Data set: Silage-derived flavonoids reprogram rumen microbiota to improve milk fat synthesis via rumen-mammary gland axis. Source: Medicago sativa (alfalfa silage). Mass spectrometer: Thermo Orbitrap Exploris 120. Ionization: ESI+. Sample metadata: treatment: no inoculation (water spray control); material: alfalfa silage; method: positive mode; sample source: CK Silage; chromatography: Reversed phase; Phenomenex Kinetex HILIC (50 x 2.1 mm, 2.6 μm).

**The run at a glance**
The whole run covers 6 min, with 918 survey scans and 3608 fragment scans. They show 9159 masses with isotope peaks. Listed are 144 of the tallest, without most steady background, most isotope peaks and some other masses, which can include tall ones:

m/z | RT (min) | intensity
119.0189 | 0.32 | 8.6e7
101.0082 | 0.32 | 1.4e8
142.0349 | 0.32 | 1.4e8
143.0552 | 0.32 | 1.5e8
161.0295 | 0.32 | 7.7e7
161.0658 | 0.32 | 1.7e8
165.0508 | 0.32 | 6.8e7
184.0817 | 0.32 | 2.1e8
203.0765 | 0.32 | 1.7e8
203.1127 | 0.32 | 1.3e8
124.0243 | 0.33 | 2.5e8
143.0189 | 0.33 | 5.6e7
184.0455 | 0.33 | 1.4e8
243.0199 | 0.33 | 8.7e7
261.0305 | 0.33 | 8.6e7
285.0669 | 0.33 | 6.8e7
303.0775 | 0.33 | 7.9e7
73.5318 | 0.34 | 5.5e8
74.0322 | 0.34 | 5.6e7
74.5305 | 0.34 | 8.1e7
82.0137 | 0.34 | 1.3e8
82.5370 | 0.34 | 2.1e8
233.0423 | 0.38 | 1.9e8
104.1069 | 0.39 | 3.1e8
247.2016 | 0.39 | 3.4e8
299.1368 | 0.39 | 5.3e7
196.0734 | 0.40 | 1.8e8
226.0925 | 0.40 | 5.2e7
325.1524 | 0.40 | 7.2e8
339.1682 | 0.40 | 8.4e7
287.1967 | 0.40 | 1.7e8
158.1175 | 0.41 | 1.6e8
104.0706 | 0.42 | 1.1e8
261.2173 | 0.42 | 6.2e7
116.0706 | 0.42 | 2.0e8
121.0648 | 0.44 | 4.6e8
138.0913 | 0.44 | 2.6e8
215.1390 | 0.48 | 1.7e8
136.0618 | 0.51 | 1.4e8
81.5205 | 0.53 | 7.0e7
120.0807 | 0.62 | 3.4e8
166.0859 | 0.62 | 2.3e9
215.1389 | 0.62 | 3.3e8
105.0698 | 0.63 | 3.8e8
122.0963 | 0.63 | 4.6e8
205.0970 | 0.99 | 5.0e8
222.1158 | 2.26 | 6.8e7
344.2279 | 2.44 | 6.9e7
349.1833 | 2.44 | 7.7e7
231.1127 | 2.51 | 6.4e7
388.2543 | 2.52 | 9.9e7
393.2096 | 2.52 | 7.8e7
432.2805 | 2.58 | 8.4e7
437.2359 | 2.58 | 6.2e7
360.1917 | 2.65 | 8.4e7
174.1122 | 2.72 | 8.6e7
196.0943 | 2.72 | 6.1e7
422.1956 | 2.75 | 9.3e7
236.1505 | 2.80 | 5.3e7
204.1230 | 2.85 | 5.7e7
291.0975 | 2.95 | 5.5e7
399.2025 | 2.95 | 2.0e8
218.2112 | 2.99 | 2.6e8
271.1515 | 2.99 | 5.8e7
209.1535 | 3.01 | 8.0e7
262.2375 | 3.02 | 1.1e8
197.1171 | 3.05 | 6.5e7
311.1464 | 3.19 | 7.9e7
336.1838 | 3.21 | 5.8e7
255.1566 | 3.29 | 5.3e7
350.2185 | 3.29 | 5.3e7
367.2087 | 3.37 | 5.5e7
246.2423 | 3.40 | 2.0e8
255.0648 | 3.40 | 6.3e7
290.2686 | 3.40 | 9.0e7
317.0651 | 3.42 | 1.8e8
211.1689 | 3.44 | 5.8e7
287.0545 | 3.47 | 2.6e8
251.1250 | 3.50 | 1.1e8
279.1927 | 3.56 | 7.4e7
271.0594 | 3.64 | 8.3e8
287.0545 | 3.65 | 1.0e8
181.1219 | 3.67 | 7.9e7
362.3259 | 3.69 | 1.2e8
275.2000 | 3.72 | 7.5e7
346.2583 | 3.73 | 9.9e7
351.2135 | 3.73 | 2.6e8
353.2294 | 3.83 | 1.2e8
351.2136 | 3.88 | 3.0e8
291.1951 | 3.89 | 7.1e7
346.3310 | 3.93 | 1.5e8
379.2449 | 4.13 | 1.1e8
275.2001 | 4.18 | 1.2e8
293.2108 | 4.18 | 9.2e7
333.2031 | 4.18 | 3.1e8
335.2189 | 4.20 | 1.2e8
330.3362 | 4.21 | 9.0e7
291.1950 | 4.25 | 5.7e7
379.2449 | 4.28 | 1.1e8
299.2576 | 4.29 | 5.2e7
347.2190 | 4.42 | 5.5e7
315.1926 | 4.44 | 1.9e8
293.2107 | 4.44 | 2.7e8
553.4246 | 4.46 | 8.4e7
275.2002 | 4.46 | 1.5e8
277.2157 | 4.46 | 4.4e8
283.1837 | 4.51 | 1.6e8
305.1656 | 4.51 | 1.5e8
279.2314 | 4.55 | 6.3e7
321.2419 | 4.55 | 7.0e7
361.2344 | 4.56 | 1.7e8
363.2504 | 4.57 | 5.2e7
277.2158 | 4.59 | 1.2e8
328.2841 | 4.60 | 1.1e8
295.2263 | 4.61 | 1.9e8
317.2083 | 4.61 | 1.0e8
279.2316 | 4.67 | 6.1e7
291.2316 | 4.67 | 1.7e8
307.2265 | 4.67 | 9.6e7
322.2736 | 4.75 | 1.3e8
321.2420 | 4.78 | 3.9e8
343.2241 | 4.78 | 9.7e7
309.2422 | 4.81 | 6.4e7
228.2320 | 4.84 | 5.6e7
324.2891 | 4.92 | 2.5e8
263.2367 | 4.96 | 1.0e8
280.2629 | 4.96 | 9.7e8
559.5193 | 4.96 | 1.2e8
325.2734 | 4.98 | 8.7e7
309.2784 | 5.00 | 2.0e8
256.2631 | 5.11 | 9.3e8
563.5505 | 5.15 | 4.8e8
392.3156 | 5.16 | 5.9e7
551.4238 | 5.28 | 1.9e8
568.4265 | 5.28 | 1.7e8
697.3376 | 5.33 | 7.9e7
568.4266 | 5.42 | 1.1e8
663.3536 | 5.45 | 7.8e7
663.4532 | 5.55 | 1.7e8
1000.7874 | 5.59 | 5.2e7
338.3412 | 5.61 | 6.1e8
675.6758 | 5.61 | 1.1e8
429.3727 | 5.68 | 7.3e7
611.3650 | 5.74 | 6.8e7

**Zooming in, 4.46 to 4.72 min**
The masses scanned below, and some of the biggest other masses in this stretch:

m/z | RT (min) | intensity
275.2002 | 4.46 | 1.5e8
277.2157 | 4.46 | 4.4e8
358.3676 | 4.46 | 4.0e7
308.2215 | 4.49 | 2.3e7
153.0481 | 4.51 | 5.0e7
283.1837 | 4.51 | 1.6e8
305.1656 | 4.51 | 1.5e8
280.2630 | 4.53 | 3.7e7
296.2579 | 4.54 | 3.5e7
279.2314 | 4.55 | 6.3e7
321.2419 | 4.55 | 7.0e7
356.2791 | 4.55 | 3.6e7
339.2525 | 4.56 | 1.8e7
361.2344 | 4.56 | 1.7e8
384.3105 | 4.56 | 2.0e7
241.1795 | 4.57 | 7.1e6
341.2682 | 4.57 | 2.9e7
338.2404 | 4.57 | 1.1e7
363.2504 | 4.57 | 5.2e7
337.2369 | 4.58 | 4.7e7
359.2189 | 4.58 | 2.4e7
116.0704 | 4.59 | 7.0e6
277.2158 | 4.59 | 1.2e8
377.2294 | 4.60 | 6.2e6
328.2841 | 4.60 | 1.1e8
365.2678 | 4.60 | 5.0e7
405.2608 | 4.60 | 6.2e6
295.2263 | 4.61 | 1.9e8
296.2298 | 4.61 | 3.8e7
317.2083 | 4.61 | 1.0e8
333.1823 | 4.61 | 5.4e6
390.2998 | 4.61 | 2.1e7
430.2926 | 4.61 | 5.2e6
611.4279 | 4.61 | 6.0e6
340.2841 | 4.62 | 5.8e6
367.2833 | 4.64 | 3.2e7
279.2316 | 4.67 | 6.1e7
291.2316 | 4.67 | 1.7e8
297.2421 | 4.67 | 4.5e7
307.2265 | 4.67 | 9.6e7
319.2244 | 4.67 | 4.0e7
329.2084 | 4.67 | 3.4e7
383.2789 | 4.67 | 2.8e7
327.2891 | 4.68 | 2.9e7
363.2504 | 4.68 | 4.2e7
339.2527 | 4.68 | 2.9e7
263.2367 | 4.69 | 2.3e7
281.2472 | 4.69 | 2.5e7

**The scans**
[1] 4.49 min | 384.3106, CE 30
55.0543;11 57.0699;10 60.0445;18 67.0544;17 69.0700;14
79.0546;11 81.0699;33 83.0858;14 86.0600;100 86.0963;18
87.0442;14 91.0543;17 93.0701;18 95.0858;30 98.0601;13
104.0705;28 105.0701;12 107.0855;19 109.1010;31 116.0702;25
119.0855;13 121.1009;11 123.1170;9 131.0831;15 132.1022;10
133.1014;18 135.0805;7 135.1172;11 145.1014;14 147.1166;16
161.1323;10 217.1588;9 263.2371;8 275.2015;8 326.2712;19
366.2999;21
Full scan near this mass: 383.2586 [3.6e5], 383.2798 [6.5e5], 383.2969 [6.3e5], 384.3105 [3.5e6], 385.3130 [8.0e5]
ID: The ion is C22H42NO4+. Confidence 1.00.
Annotated peaks:
366.2999: C22H40NO3+ (loss of H2O)
263.2371: C18H31O+
161.1323: C12H17+
147.1166: C11H15+
145.1014: C11H13+
135.1172: C10H15+
135.0805: C9H11O+
133.1014: C10H13+
132.1022: C6H14NO2+
123.1170: C9H15+
121.1009: C9H13+
119.0855: C9H11+
116.0702: C5H10NO2+
109.1010: C8H13+
107.0855: C8H11+
105.0701: C8H9+
104.0705: C4H10NO2+
98.0601: C5H8NO+
95.0858: C7H11+
93.0701: C7H9+
91.0543: C7H7+
87.0442: C4H7O2+
86.0963: C5H12N+
86.0600: C4H8NO+
83.0858: C6H11+
81.0699: C6H9+
79.0546: C6H7+
69.0700: C5H9+
67.0544: C5H7+
60.0445: C2H6NO+
57.0699: C4H9+
55.0543: C4H7+

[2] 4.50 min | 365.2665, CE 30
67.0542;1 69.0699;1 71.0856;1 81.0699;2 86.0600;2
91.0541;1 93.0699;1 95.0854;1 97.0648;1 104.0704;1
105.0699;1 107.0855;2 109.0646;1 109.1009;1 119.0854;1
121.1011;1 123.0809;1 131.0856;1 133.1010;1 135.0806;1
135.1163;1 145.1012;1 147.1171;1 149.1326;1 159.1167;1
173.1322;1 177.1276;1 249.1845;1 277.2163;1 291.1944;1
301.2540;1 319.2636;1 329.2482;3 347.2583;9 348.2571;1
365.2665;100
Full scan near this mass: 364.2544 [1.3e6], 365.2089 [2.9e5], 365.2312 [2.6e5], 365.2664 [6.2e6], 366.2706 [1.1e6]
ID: Likely formula C22H36O4 ([M+H]+, ion C22H37O4+). Confidence 0.79.
Annotated peaks:
365.2665: C22H37O4+ precursor
347.2583: C22H35O3+ (loss of H2O)
329.2482: C22H33O2+ (loss of 2 H2O)
319.2636: C21H35O2+ (loss of CH2O2)
301.2540: C21H33O+ (loss of CH2O2 + H2O)
291.1944: C18H27O3+ (loss of C4H10O)
277.2163: C18H29O2+ (loss of C4H8O2)
249.1845: C16H25O2+
177.1276: C12H17O+
173.1322: C13H17+
159.1167: C12H15+
149.1326: C11H17+
147.1171: C11H15+
145.1012: C11H13+
135.1163: C10H15+
135.0806: C9H11O+
133.1010: C10H13+
131.0856: C10H11+
123.0809: C8H11O+
121.1011: C9H13+
119.0854: C9H11+
109.1009: C8H13+
109.0646: C7H9O+
107.0855: C8H11+
105.0699: C8H9+
97.0648: C6H9O+
95.0854: C7H11+
93.0699: C7H9+
91.0541: C7H7+
81.0699: C6H9+
71.0856: C5H11+
69.0699: C5H9+
67.0542: C5H7+

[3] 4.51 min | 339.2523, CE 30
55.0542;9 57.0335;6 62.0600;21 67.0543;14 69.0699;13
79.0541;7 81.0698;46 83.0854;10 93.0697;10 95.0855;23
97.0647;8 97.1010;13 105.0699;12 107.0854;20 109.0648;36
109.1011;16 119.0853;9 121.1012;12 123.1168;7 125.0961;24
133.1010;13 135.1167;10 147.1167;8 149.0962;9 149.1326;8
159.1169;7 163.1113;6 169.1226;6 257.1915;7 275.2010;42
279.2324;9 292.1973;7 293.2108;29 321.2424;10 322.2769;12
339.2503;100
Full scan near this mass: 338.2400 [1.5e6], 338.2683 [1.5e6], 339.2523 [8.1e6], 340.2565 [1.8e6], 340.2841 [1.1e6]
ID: Mass differences fit H2O to 321.2424, C2H6O to 293.2108, C2H4O2 to 279.2324. Low-mass fragments fit 169.1226 C10H17O2+, 149.1326 C11H17+, 149.0962 C10H13O+, 147.1167 C11H15+, 135.1167 C10H15+, 133.1010 C10H13+, 125.0961 C8H13O+, 123.1168 C9H15+, 121.1012 C9H13+, 119.0853 C9H11+, 109.1011 C8H13+, 109.0648 C7H9O+, 107.0854 C8H11+, 105.0699 C8H9+, 97.1010 C7H13+, 97.0647 C6H9O+, 95.0855 C7H11+, 93.0697 C7H9+, 83.0854 C6H11+, 81.0698 C6H9+, 79.0541 C6H7+, 69.0699 C5H9+, 67.0543 C5H7+, 62.0600 C2H8NO+, 57.0335 C3H5O+, 55.0542 C4H7+.

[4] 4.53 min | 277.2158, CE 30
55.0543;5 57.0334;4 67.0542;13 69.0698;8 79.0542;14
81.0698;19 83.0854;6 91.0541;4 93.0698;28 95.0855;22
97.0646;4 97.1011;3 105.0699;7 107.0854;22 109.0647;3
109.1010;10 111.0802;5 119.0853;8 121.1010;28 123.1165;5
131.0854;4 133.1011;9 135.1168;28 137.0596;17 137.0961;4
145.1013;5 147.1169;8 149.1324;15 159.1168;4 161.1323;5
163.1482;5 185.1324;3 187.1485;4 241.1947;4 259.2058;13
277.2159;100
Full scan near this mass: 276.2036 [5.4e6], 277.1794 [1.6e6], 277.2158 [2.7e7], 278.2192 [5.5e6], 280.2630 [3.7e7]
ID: The ion is C18H29O2+. Confidence 1.00. Likely class: Fatty Acyls.
Annotated peaks:
277.2159: C18H29O2+ precursor
259.2058: C18H27O+ (loss of H2O)
241.1947: C18H25+ (loss of 2 H2O)
187.1485: C14H19+ (loss of C4H10O2)
163.1482: C12H19+
161.1323: C12H17+
159.1168: C12H15+
149.1324: C11H17+
147.1169: C11H15+
145.1013: C11H13+
137.0961: C9H13O+
137.0596: C8H9O2+
135.1168: C10H15+
133.1011: C10H13+
131.0854: C10H11+
123.1165: C9H15+
121.1010: C9H13+
119.0853: C9H11+
111.0802: C7H11O+
109.1010: C8H13+
109.0647: C7H9O+
107.0854: C8H11+
105.0699: C8H9+
97.1011: C7H13+
97.0646: C6H9O+
95.0855: C7H11+
93.0698: C7H9+
91.0541: C7H7+
83.0854: C6H11+
81.0698: C6H9+
79.0542: C6H7+
69.0698: C5H9+
67.0542: C5H7+
57.0334: C3H5O+
55.0543: C4H7+

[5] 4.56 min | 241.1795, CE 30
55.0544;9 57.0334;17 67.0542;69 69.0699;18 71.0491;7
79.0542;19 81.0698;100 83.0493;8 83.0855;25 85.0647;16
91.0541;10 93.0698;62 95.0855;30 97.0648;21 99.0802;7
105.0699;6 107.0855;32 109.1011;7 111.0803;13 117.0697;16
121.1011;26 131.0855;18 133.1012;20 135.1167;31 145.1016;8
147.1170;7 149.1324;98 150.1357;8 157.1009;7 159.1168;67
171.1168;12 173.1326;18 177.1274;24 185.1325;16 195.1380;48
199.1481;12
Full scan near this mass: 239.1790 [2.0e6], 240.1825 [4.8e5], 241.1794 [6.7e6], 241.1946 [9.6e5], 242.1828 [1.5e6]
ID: The ion is C14H25O3+. Possibly formed in the source. Confidence 0.98.
Annotated peaks:
195.1380: C12H19O2+ (loss of C2H6O)
177.1274: C12H17O+
173.1326: C13H17+
171.1168: C13H15+
159.1168: C12H15+
157.1009: C12H13+
149.1324: C11H17+ (loss of C3H8O3)
147.1170: C11H15+
145.1016: C11H13+
135.1167: C10H15+
131.0855: C10H11+
121.1011: C9H13+
117.0697: C9H9+
111.0803: C7H11O+
109.1011: C8H13+
107.0855: C8H11+
105.0699: C8H9+
99.0802: C6H11O+
97.0648: C6H9O+
95.0855: C7H11+
93.0698: C7H9+
91.0541: C7H7+
85.0647: C5H9O+
83.0855: C6H11+
83.0493: C5H7O+
81.0698: C6H9+
79.0542: C6H7+
71.0491: C4H7O+
69.0699: C5H9+
67.0542: C5H7+
57.0334: C3H5O+
55.0544: C4H7+

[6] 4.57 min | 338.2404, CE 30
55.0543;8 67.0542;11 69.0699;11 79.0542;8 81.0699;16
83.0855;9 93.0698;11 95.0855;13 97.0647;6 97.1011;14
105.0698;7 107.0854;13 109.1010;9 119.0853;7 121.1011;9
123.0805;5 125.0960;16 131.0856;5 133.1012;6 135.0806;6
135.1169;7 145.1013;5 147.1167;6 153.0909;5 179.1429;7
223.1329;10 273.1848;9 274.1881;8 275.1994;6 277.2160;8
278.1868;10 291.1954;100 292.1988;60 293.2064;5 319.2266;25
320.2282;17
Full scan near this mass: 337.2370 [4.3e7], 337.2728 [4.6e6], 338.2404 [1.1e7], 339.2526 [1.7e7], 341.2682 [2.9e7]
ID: The ion is C20H33O4+. What was isolated is the M+1 isotope of that ion. Confidence 0.96.

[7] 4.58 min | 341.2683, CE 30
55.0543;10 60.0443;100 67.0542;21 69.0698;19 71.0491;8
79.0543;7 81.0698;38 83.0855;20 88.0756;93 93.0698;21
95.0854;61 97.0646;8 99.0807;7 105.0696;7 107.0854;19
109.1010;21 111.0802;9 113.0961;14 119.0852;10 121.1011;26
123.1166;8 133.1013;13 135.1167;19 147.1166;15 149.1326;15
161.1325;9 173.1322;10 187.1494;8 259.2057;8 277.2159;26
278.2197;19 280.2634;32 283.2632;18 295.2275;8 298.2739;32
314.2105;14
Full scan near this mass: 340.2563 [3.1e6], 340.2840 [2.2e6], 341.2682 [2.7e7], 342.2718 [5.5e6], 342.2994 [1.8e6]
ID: Likely formula C20H36O4 ([M+H]+, ion C20H37O4+). Confidence 0.82.
Annotated peaks:
295.2275: C18H31O3+ (loss of C2H6O)
283.2632: C18H35O2+ (loss of C2H2O2)
277.2159: C18H29O2+
259.2057: C18H27O+
173.1322: C13H17+
161.1325: C12H17+
149.1326: C11H17+
147.1166: C11H15+
135.1167: C10H15+
133.1013: C10H13+
123.1166: C9H15+
121.1011: C9H13+
119.0852: C9H11+
113.0961: C7H13O+
111.0802: C7H11O+
109.1010: C8H13+
107.0854: C8H11+
105.0696: C8H9+
99.0807: C6H11O+
97.0646: C6H9O+
95.0854: C7H11+
93.0698: C7H9+
83.0855: C6H11+
81.0698: C6H9+
79.0543: C6H7+
71.0491: C4H7O+
69.0698: C5H9+
67.0542: C5H7+
55.0543: C4H7+

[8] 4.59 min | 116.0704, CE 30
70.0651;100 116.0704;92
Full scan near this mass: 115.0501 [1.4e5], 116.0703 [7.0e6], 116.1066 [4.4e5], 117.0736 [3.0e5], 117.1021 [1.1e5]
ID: Likely formula C5H9NO2 ([M+H]+, ion C5H10NO2+). Confidence 0.77. Likely class: Carboxylic acids and derivatives.
Annotated peaks:
116.0704: C5H10NO2+ precursor
70.0651: C4H8N+ (loss of CH2O2)
Candidates for C5H9NO2 [M+H]+, with the chance of each:
Proline, O=C(O)C1CCCN1 (0.34)
Allylglycine, C=CCC(N)C(=O)O (0.03)
2-amino-3-methylbut-3-enoic acid, C=C(C)C(N)C(=O)O (0.03)
other (0.60)

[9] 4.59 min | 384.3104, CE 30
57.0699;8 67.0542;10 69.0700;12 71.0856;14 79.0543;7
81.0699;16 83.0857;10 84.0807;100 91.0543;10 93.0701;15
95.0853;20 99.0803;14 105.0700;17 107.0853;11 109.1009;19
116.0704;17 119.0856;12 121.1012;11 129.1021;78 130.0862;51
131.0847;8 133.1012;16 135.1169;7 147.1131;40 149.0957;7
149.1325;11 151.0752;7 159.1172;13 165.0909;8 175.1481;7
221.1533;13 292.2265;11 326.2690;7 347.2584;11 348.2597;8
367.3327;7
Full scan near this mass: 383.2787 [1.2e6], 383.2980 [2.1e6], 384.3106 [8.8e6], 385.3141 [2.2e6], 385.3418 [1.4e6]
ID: Tentative composition C22H42NO4+. Confidence 0.53.
Annotated peaks:
326.2690: C19H36NO3+ (loss of C3H6O)
175.1481: C13H19+
165.0909: C10H13O2+
159.1172: C12H15+
151.0752: C9H11O2+
149.1325: C11H17+
149.0957: C10H13O+
135.1169: C10H15+
133.1012: C10H13+
131.0847: C10H11+
130.0862: C6H12NO2+
121.1012: C9H13+
119.0856: C9H11+
116.0704: C5H10NO2+
109.1009: C8H13+
107.0853: C8H11+
105.0700: C8H9+
99.0803: C6H11O+
95.0853: C7H11+
93.0701: C7H9+
91.0543: C7H7+
84.0807: C5H10N+
83.0857: C6H11+
81.0699: C6H9+
79.0543: C6H7+
71.0856: C5H11+
69.0700: C5H9+
67.0542: C5H7+
57.0699: C4H9+

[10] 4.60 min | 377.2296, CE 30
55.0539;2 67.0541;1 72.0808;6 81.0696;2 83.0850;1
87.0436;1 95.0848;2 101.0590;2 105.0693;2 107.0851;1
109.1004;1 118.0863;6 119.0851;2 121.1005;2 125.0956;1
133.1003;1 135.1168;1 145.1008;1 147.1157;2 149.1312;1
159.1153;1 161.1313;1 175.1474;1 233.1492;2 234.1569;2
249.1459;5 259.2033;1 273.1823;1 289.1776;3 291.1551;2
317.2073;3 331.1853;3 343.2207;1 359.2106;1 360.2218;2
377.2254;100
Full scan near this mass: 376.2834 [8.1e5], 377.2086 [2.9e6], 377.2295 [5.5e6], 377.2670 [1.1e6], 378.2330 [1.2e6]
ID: Low-mass fragments fit 145.1008 C11H13+, 135.1168 C10H15+, 121.1005 C9H13+, 119.0851 C9H11+, 118.0863 C5H12NO2+, 107.0851 C8H11+, 105.0693 C8H9+, 95.0848 C7H11+, 87.0436 C4H7O2+, 83.0850 C6H11+, 81.0696 C6H9+, 72.0808 C4H10N+, 67.0541 C5H7+, 55.0539 C4H7+.

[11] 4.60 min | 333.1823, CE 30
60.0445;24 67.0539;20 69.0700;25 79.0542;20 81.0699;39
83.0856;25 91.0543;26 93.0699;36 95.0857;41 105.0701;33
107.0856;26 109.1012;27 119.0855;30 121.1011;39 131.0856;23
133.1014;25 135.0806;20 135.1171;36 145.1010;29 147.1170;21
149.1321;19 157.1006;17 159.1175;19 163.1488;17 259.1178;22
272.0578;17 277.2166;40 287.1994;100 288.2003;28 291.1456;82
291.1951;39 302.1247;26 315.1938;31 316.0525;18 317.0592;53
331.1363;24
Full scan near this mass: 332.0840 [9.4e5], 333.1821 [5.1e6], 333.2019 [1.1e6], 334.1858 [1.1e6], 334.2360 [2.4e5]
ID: The ion is C18H30KO3+. This ion alone may not settle the call. Confidence 0.96.
Annotated peaks:
277.2166: C18H29O2+ (loss of HKO)
163.1488: C12H19+
159.1175: C12H15+
157.1006: C12H13+
149.1321: C11H17+
147.1170: C11H15+
145.1010: C11H13+
135.1171: C10H15+
135.0806: C9H11O+
133.1014: C10H13+
131.0856: C10H11+
121.1011: C9H13+
119.0855: C9H11+
109.1012: C8H13+
107.0856: C8H11+
105.0701: C8H9+
95.0857: C7H11+
93.0699: C7H9+
91.0543: C7H7+
83.0856: C6H11+
81.0699: C6H9+
79.0542: C6H7+
69.0700: C5H9+
67.0539: C5H7+

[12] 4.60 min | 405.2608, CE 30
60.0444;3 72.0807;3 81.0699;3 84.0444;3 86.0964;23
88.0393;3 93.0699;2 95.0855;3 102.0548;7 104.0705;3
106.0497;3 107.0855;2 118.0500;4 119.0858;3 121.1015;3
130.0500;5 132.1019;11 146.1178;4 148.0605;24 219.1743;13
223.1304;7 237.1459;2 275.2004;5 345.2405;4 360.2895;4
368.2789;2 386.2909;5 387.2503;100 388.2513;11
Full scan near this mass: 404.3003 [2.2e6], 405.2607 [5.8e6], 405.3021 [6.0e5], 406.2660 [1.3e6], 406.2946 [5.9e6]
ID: Formula candidates: C19H37N2O7+ 0.15. Mass differences fit H2O to 387.2503. Low-mass fragments fit 132.1019 C6H14NO2+, 130.0500 C5H8NO3+, 102.0548 C4H8NO2+, 86.0964 C5H12N+. Possible markers: 86.0964 (leucine or isoleucine immonium).

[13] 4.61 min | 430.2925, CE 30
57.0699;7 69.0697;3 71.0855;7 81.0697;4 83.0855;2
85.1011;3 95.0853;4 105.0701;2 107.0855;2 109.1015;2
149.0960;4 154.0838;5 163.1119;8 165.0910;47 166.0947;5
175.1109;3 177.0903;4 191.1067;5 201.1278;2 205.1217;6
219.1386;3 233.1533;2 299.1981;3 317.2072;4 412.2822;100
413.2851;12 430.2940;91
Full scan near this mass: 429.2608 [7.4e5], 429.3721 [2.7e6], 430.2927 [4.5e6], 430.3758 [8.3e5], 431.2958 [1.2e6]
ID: Formula candidates: C21H40N3O6+ 0.34; C24H41NNaO4+ 0.13. Mass differences fit H2O to 412.2822. Low-mass fragments fit 163.1119 C11H15O+, 71.0855 C5H11+, 57.0699 C4H9+.

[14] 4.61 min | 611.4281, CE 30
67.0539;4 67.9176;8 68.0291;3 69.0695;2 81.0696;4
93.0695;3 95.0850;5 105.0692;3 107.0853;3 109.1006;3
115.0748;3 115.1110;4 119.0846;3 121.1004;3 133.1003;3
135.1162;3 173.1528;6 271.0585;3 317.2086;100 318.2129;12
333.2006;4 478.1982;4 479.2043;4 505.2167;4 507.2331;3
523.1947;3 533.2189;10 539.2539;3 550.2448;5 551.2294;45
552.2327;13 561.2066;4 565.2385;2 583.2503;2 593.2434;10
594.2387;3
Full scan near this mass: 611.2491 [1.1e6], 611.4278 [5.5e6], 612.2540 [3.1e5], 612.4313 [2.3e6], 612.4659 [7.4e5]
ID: Comes out with scan 11, and together they fit one molecule, C18H30O3, as [M+K]+ there and [2M+Na]+ here. Tentatively the lipid FA 18:3;O (C18H30O3, [2M+Na]+). This ion alone may not settle the call. Confidence 0.66.
Annotated peaks:
317.2086: C18H30NaO3+
173.1528: C10H21O2+
95.0850: C7H11+

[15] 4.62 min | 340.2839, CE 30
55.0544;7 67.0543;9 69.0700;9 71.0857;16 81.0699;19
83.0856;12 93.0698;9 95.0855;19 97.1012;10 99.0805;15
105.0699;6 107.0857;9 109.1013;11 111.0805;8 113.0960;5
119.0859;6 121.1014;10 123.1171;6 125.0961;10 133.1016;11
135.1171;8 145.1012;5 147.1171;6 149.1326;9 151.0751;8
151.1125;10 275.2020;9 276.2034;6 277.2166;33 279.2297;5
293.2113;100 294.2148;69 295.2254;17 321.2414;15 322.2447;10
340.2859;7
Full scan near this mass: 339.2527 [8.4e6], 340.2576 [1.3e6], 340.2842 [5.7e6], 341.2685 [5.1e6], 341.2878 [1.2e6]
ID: Likely formula C20H34O3 ([M+NH4]+, ion C20H38NO3+). Much of the strong signal is not assigned to this ion.

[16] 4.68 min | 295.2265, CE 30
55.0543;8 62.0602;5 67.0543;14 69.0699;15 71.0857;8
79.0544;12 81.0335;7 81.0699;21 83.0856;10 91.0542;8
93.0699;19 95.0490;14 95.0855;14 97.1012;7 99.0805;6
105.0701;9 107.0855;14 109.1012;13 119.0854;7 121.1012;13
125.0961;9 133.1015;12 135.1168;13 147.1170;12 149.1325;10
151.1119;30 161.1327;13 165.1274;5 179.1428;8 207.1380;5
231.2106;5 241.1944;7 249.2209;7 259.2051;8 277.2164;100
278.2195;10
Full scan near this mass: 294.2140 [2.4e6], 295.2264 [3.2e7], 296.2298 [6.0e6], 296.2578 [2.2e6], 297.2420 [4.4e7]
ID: Comes out with scan 14, and together they fit one molecule, C18H30O3, as [2M+Na]+ there and [M+H]+ here. That would make the ion C18H31O3+.
Annotated peaks:
277.2164: C18H29O2+ (loss of H2O)
259.2051: C18H27O+ (loss of 2 H2O)
249.2209: C17H29O+ (loss of CH2O2)
241.1944: C18H25+ (loss of 3 H2O)
231.2106: C17H27+ (loss of CH2O2 + H2O)
207.1380: C13H19O2+ (loss of C5H12O)
179.1428: C12H19O+
165.1274: C11H17O+
161.1327: C12H17+
151.1119: C10H15O+
149.1325: C11H17+
147.1170: C11H15+
135.1168: C10H15+
133.1015: C10H13+
125.0961: C8H13O+
121.1012: C9H13+
119.0854: C9H11+
109.1012: C8H13+
107.0855: C8H11+
105.0701: C8H9+
99.0805: C6H11O+
97.1012: C7H13+
95.0855: C7H11+
95.0490: C6H7O+
93.0699: C7H9+
91.0542: C7H7+
83.0856: C6H11+
81.0699: C6H9+
81.0335: C5H5O+
79.0544: C6H7+
71.0857: C5H11+
69.0699: C5H9+
67.0543: C5H7+
55.0543: C4H7+

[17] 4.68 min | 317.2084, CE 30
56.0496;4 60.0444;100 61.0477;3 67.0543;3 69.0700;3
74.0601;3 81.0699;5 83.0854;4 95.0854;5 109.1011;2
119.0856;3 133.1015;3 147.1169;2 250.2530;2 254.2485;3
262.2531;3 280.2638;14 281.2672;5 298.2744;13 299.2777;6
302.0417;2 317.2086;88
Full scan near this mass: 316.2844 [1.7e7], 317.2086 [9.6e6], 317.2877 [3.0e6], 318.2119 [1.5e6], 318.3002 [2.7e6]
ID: Comes out with scan 14, and together they fit one molecule, C18H30O3, as [2M+Na]+ there and [M+Na]+ here. That would make the ion C18H30NaO3+.

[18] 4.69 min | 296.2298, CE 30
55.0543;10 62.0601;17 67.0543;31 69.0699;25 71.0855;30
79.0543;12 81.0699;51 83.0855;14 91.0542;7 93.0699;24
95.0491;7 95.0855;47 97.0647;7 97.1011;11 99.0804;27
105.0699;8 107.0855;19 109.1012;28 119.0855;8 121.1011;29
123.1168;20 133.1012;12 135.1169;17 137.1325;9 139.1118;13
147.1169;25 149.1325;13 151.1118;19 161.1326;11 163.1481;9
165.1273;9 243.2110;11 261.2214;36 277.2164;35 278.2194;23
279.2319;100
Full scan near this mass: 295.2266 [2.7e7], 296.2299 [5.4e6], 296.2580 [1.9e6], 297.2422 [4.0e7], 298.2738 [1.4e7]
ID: The ion is C18H31O3+. What was isolated is the M+1 isotope of that ion. Confidence 0.98.

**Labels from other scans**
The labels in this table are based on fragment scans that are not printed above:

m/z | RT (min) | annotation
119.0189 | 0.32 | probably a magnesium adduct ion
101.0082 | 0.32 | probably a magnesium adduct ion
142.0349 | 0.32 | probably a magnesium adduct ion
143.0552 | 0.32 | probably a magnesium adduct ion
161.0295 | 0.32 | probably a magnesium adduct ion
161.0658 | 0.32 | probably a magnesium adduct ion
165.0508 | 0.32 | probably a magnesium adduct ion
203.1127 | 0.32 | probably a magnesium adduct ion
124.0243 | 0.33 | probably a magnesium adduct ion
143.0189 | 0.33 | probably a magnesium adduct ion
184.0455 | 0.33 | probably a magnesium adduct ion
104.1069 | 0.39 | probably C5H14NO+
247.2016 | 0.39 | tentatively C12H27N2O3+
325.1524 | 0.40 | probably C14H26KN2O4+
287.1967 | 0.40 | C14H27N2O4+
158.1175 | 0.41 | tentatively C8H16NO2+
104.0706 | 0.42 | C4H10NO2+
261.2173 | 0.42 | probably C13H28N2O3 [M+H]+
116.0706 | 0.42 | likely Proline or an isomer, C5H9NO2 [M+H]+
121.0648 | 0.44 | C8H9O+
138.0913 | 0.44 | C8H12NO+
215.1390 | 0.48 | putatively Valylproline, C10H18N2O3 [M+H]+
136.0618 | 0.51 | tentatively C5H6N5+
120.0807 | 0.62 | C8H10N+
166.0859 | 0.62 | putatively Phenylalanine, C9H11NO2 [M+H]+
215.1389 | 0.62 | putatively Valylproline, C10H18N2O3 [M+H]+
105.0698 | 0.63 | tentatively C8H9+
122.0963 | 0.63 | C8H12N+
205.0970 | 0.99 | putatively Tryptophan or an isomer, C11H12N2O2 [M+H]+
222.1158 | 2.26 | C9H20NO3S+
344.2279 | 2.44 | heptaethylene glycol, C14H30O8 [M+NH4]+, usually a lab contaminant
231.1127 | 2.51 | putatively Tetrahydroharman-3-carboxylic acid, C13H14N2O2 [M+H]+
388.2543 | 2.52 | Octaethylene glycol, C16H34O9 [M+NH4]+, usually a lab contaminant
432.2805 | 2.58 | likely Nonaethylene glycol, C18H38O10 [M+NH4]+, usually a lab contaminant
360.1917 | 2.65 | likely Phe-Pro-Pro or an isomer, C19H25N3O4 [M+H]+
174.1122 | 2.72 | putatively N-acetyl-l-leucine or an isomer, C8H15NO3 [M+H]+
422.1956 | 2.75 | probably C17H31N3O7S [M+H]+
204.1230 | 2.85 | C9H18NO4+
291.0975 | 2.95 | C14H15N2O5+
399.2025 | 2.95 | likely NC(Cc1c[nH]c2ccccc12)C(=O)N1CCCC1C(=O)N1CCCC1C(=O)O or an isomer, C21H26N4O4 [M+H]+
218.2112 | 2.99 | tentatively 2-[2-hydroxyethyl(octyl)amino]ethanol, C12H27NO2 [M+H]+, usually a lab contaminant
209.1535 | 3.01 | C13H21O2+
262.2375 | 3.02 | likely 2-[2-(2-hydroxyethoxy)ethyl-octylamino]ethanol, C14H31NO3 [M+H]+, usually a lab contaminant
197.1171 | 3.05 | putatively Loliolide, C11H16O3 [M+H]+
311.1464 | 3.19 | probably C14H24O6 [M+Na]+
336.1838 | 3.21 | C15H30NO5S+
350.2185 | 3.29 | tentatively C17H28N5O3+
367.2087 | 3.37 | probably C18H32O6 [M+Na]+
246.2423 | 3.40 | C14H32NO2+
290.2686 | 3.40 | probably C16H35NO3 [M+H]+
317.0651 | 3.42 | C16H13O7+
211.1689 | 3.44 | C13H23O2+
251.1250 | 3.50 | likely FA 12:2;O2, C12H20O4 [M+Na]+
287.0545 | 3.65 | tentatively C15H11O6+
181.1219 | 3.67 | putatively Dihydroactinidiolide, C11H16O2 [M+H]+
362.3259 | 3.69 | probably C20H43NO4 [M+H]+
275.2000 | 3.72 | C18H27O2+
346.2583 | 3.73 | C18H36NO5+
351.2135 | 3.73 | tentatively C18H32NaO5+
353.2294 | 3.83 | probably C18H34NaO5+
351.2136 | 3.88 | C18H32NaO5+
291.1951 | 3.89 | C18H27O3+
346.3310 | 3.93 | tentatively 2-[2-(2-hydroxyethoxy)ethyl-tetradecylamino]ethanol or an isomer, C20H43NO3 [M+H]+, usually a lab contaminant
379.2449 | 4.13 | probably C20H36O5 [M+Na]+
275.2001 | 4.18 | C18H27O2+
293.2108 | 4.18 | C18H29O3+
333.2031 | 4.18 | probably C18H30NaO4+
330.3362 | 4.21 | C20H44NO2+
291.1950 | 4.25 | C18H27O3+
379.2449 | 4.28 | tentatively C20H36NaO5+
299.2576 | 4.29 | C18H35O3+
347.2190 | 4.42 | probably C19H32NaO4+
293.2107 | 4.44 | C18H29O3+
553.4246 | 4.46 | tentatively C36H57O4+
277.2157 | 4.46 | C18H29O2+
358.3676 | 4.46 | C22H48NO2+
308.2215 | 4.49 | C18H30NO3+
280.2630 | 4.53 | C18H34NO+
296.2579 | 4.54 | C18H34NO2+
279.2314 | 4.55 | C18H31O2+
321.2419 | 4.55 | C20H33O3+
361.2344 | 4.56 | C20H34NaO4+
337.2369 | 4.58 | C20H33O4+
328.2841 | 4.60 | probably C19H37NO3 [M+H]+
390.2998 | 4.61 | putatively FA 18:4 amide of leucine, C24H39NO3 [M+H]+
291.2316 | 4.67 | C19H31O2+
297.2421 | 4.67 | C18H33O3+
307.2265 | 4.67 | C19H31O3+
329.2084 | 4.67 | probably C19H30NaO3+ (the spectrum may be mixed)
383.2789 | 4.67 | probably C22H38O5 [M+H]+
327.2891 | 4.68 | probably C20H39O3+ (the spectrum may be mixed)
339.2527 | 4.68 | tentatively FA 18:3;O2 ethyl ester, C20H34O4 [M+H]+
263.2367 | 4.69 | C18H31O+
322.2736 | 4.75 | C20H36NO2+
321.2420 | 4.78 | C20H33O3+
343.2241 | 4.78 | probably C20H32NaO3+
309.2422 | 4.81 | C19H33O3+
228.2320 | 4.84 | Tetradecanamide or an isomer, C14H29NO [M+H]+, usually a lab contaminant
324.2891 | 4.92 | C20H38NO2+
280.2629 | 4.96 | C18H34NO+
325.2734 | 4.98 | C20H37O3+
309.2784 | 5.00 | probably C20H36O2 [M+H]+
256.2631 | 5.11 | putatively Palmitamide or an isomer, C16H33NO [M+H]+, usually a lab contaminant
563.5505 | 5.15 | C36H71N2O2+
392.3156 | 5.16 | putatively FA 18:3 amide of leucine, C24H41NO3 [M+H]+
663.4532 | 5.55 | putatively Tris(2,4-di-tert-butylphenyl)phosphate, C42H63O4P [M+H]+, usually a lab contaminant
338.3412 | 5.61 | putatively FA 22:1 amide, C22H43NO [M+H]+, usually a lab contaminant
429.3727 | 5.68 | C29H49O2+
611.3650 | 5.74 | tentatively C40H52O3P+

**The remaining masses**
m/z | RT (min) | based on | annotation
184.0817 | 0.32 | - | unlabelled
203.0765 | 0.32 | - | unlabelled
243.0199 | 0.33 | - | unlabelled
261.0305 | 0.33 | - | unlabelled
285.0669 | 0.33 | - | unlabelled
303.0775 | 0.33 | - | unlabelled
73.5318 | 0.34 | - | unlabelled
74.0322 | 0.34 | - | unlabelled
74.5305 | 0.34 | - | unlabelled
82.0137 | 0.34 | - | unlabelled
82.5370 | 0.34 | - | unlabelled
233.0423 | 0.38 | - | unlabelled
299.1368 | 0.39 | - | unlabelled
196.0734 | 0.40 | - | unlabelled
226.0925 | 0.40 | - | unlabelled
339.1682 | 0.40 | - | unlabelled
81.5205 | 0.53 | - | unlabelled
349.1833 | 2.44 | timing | probably [M+Na]+ of the molecule that gives 344.2279 (heptaethylene glycol), usually a lab contaminant
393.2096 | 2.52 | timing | probably [M+Na]+ of the molecule that gives 388.2543 (Octaethylene glycol), usually a lab contaminant
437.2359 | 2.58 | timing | probably [M+Na]+ of the molecule that gives 432.2805 (likely Nonaethylene glycol), usually a lab contaminant
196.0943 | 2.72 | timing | probably [M+Na]+ of the molecule that gives 174.1122 (putatively N-acetyl-l-leucine or an isomer)
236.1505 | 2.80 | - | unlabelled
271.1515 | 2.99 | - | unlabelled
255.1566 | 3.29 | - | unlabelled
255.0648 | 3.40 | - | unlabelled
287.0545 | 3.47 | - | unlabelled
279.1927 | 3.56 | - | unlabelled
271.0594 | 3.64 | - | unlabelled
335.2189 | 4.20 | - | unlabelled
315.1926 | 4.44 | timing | probably [M+Na]+ of the molecule that gives 293.2107 (C18H28O3)
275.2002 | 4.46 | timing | probably [M+H-H2O]+ of the molecule that gives 293.2107 (C18H28O3)
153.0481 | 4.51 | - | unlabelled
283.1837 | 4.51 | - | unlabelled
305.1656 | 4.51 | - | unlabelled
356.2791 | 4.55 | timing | probably [M+NH4]+ of the molecule that gives 361.2344 (C20H34O4)
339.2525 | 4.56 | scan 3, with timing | probably [M+H]+ of the molecule that gives 361.2344 (C20H34O4)
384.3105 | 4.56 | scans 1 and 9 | C22H42NO4+
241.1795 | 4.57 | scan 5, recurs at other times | C14H25O3+ (perhaps background, or a peak's tail)
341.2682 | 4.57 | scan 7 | probably C20H36O4 [M+H]+
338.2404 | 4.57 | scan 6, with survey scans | probably an isotope peak of 337.2369
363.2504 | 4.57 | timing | probably [M+Na]+ of the molecule that gives 341.2682 (C20H36O4)
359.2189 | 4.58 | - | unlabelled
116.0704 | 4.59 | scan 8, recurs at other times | probably C5H9NO2 [M+H]+ (perhaps background, or a peak's tail)
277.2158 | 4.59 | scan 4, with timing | probably [M+H-H2O]+ of the molecule that gives 611.4279 (tentatively FA 18:3;O)
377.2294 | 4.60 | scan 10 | unlabelled
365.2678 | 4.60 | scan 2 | probably C22H36O4 [M+H]+
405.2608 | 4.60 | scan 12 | unlabelled
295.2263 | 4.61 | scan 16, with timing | probably [M+H]+ of the molecule that gives 611.4279 (tentatively FA 18:3;O)
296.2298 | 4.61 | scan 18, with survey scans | probably an isotope peak of 295.2263
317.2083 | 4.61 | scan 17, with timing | probably [M+Na]+ of the molecule that gives 611.4279 (tentatively FA 18:3;O)
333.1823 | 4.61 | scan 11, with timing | probably [M+K]+ of the molecule that gives 611.4279 (tentatively FA 18:3;O)
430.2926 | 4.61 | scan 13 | unlabelled
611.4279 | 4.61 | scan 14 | tentatively FA 18:3;O, C18H30O3 [2M+Na]+
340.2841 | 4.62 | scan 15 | probably C20H34O3 [M+NH4]+ (the spectrum may be mixed)
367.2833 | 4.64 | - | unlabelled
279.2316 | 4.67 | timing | probably [M+H-H2O]+ of the molecule that gives 297.2421 (C18H32O3)
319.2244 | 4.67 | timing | probably [M+Na]+ of the molecule that gives 297.2421 (C18H32O3)
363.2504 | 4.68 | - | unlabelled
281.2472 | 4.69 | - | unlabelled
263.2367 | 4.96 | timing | probably [M+H-NH3]+ of the molecule that gives 280.2629 (C18H33NO)
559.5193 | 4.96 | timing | probably [2M+H]+ of the molecule that gives 280.2629 (C18H33NO)
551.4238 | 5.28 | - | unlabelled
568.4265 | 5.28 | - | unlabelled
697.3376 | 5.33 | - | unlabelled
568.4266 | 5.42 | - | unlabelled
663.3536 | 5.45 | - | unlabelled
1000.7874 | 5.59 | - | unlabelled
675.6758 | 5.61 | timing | probably [2M+H]+ of the molecule that gives 338.3412 (putatively FA 22:1 amide), usually a lab contaminant

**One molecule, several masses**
- At 2.44 min, 2 masses probably come from one molecule, heptaethylene glycol (C14H30O8), usually a lab contaminant: 344.2279 [M+NH4]+ and 349.1833 [M+Na]+.
- At 2.52 min, 2 masses probably come from one molecule, Octaethylene glycol (C16H34O9), usually a lab contaminant: 388.2543 [M+NH4]+ and 393.2096 [M+Na]+.
- At 2.58 min, 2 masses probably come from one molecule, likely Nonaethylene glycol (C18H38O10), usually a lab contaminant: 432.2805 [M+NH4]+ and 437.2359 [M+Na]+.
- At 2.72 min, 2 masses probably come from one molecule, putatively N-acetyl-l-leucine or an isomer (C8H15NO3): 174.1122 [M+H]+ and 196.0943 [M+Na]+.
- At 4.44 min, 3 masses probably come from one molecule, C18H28O3: 293.2107 [M+H]+, 315.1926 [M+Na]+ and 275.2002 [M+H-H2O]+.
- At 4.56 min, 3 masses probably come from one molecule, C20H34O4: 361.2344 [M+Na]+, 339.2525 [M+H]+ and 356.2791 [M+NH4]+.
- At 4.57 min, 2 masses probably come from one molecule, C20H36O4: 341.2682 [M+H]+ and 363.2504 [M+Na]+.
- At 4.61 min, 5 masses probably come from one molecule, tentatively FA 18:3;O (C18H30O3): 611.4279 [2M+Na]+, 295.2263 [M+H]+, 317.2083 [M+Na]+, 333.1823 [M+K]+ and 277.2158 [M+H-H2O]+.
- At 4.67 min, 3 masses probably come from one molecule, C18H32O3: 297.2421 [M+H]+, 319.2244 [M+Na]+ and 279.2316 [M+H-H2O]+.
- At 4.96 min, 3 masses probably come from one molecule, C18H33NO: 280.2629 [M+H]+, 559.5193 [2M+H]+ and 263.2367 [M+H-NH3]+.
- At 5.61 min, 2 masses probably come from one molecule, putatively FA 22:1 amide (C22H43NO), usually a lab contaminant: 338.3412 [M+H]+ and 675.6758 [2M+H]+.